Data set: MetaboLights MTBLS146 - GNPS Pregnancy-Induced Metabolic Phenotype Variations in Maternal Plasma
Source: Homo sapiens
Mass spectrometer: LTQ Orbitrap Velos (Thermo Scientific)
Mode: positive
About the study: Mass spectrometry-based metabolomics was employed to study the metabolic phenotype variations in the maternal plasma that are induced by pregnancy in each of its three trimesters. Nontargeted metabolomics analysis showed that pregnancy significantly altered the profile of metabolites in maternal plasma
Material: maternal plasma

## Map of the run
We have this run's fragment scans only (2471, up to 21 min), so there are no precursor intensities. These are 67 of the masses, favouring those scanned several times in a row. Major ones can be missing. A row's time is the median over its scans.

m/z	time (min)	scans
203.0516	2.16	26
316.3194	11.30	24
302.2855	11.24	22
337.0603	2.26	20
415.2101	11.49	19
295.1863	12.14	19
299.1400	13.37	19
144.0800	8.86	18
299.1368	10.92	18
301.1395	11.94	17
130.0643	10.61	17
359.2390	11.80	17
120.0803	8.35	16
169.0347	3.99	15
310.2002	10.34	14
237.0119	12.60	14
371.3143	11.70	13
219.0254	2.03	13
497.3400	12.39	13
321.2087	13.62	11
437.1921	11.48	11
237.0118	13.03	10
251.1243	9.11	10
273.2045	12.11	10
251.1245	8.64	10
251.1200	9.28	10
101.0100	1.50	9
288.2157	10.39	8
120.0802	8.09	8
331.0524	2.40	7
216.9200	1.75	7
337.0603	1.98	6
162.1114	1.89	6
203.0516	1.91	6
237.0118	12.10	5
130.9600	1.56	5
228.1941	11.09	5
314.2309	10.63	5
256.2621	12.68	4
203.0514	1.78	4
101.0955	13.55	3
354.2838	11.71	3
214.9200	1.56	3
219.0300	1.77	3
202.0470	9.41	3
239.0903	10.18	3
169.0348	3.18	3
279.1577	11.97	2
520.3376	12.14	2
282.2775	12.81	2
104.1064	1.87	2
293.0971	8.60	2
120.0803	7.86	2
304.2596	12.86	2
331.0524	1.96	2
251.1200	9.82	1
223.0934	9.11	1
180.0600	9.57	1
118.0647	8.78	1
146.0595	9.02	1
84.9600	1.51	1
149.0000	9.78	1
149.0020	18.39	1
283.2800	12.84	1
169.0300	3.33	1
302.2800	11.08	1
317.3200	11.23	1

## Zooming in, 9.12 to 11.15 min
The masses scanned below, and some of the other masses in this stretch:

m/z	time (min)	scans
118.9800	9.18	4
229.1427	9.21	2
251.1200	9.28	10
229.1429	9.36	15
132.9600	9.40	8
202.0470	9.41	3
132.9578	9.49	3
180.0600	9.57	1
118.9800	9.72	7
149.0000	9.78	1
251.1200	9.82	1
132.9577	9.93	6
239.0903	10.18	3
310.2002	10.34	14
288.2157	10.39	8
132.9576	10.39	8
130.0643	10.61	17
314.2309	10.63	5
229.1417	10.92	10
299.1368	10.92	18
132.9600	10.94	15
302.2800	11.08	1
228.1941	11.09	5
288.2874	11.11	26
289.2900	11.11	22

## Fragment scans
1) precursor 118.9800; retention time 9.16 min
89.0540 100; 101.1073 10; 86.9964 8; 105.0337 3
Likely inorganic or metal-containing ion. A better scan would help confirm this.

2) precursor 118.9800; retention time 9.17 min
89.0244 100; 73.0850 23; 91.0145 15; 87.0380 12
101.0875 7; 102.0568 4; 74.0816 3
Likely inorganic or metal-containing ion. A better scan would help confirm this.

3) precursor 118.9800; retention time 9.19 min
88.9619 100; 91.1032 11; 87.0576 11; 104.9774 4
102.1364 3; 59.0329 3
Likely inorganic or metal-containing ion. A better scan would help confirm this.

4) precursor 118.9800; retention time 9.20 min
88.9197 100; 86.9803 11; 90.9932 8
Likely inorganic or metal-containing ion.

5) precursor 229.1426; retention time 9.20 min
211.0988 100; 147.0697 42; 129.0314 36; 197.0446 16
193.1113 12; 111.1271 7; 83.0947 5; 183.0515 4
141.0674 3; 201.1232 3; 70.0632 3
Ion formula C12H21O4+; adduct and structure open. A better scan would help confirm this. Some main peaks are unassigned, so the spectrum may be mixed.

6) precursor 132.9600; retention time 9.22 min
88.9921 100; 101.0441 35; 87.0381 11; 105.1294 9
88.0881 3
Likely inorganic or metal-containing ion. A better scan would help confirm this.

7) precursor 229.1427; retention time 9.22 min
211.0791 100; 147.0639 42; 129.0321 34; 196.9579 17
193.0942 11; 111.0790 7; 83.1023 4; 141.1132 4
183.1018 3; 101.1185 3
Best ion formula, uncertain: C12H21O4+. A better scan would help confirm this. Some main peaks are unassigned, so the spectrum may be mixed.

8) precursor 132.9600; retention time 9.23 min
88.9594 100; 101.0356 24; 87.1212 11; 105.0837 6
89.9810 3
Likely inorganic or metal-containing ion. A better scan would help confirm this.

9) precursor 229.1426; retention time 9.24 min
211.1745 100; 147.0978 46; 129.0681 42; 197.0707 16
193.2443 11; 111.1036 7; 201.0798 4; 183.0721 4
Best ion formula, uncertain: C12H21O4+. A better scan would help confirm this. Some main peaks are unassigned, so the spectrum may be mixed.

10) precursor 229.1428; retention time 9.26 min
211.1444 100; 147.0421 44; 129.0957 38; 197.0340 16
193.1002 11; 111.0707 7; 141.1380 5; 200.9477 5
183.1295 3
Best ion formula, uncertain: C12H21O4+. A better scan would help confirm this. Some main peaks are unassigned, so the spectrum may be mixed.

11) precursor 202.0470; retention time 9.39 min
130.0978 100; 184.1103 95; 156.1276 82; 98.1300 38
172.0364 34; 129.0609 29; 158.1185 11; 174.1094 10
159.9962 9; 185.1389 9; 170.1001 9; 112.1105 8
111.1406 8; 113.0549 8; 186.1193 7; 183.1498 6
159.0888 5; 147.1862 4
Best ion formula, uncertain: C9H9NNaO3+. Another ion of the same compound would help confirm this. Some main peaks are unassigned, so the spectrum may be mixed.

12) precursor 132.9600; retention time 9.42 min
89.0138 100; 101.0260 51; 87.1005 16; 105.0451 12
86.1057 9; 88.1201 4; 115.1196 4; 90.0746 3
Likely inorganic or metal-containing ion. A better scan would help confirm this.

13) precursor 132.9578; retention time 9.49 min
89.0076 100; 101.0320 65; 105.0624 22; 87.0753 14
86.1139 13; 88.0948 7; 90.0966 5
Likely inorganic or metal-containing ion. A better scan would help confirm this.

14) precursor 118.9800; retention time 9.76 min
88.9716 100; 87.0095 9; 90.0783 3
Likely inorganic or metal-containing ion. A better scan would help confirm this.

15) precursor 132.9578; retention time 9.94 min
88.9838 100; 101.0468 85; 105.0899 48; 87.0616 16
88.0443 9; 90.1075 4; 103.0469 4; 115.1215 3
Likely inorganic or metal-containing ion. A better scan would help confirm this.

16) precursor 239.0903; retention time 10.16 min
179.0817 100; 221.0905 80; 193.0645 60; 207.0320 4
Best ion formula, uncertain: C12H15O5+. A better scan would help confirm this. Some main peaks are unassigned, so the spectrum may be mixed.

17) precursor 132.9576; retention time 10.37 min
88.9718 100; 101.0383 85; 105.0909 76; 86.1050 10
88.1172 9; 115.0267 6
Likely inorganic or metal-containing ion. A better scan would help confirm this.

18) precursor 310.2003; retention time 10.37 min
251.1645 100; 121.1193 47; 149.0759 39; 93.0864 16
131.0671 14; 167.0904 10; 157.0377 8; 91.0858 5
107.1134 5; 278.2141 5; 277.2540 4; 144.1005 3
Best ion formula, uncertain: C15H29NNaO4+. Another ion of the same compound would help confirm this. Some main peaks are unassigned, so the spectrum may be mixed.

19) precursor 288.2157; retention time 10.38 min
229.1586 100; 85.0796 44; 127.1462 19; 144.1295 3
Best ion formula, uncertain: C15H30NO4+. A better scan would help confirm this. Some main peaks are unassigned, so the spectrum may be mixed.

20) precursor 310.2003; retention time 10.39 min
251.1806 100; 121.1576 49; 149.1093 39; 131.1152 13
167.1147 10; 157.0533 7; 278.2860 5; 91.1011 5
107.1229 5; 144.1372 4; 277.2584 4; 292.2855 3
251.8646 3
Best ion formula, uncertain: C15H29NNaO4+. Another ion of the same compound would help confirm this. Some main peaks are unassigned, so the spectrum may be mixed.

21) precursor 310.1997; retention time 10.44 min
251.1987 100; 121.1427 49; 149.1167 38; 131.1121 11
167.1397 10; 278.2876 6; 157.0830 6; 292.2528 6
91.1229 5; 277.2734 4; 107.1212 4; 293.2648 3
Best ion formula, uncertain: C15H29NNaO4+. Another ion of the same compound would help confirm this.
Peak assignments:
- 251.1987 C14H28NaO2+ (loss of CHNO2)
- 167.1397 C9H20NaO+
- 157.0830 C6H14NaO3+
- 149.1167 C7H17O3+

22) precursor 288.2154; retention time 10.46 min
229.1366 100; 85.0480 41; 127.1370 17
Best ion formula, uncertain: C15H30NO4+. A better scan would help confirm this. Some main peaks are unassigned, so the spectrum may be mixed.

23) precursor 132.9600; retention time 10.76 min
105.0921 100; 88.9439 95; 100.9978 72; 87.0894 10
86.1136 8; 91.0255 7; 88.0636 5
Likely inorganic or metal-containing ion. A better scan would help confirm this.

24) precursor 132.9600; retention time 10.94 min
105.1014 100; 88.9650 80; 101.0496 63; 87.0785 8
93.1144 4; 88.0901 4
Likely inorganic or metal-containing ion. A better scan would help confirm this.

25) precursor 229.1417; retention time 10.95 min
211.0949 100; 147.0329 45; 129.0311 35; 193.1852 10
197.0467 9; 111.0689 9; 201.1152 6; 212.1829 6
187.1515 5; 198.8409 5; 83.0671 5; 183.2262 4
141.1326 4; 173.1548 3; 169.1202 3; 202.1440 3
Best ion formula, uncertain: C12H21O4+. A better scan would help confirm this. Some main peaks are unassigned, so the spectrum may be mixed.

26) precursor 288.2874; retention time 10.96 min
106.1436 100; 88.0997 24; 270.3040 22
Best ion formula, uncertain: C17H38NO2+. Some main peaks are unassigned, so the spectrum may be mixed.

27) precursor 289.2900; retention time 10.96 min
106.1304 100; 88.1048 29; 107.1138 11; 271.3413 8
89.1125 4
Best ion formula, uncertain: C17H38NO2+. The selected precursor is its M+1 isotope peak.

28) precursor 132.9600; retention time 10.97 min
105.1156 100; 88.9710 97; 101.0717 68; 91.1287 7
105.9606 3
Likely inorganic or metal-containing ion. A better scan would help confirm this.

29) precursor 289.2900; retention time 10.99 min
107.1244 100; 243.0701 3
Best ion formula, uncertain: C17H38NO2+. The selected precursor is its M+1 isotope peak.

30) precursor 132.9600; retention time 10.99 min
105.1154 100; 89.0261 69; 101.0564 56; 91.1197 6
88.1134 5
Likely inorganic or metal-containing ion. A better scan would help confirm this.

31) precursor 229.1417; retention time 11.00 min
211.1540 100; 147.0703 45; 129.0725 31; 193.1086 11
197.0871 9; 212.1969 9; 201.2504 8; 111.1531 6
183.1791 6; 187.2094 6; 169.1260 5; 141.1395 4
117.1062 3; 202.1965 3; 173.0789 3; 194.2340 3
Best ion formula, uncertain: C12H21O4+. A better scan would help confirm this. Some main peaks are unassigned, so the spectrum may be mixed.

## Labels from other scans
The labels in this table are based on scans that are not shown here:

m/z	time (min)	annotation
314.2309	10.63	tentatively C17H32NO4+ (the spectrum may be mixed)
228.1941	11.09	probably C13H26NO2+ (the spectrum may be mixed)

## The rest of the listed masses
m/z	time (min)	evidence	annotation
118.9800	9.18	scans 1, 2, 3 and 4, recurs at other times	probably an inorganic or metal-containing ion (perhaps background, or a peak's tail)
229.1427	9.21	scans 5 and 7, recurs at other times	probably C12H21O4+ (the spectrum may be mixed) (perhaps background, or a peak's tail)
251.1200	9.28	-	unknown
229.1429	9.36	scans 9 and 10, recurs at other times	tentatively C12H21O4+ (the spectrum may be mixed) (perhaps background, or a peak's tail)
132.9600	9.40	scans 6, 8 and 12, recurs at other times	probably an inorganic or metal-containing ion (perhaps background, or a peak's tail)
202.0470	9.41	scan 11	tentatively C9H9NNaO3+ (the spectrum may be mixed)
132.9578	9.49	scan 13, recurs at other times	probably an inorganic or metal-containing ion (perhaps background, or a peak's tail)
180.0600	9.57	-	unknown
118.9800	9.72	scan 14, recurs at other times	probably an inorganic or metal-containing ion (perhaps background, or a peak's tail)
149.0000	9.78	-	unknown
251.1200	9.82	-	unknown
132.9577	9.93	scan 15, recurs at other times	probably an inorganic or metal-containing ion (perhaps background, or a peak's tail)
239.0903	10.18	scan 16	tentatively C12H15O5+ (the spectrum may be mixed)
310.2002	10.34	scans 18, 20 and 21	tentatively C15H29NNaO4+ (the spectrum may be mixed)
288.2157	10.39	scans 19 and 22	tentatively C15H30NO4+ (the spectrum may be mixed)
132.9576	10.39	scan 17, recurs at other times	probably an inorganic or metal-containing ion (perhaps background, or a peak's tail)
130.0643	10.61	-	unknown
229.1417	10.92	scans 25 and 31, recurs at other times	tentatively C12H21O4+ (the spectrum may be mixed) (perhaps background, or a peak's tail)
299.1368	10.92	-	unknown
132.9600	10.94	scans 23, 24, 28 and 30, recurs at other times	probably an inorganic or metal-containing ion (perhaps background, or a peak's tail)
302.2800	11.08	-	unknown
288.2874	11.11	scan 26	tentatively C17H38NO2+ (the spectrum may be mixed)
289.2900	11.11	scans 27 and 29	perhaps an isotope peak of C17H38NO2+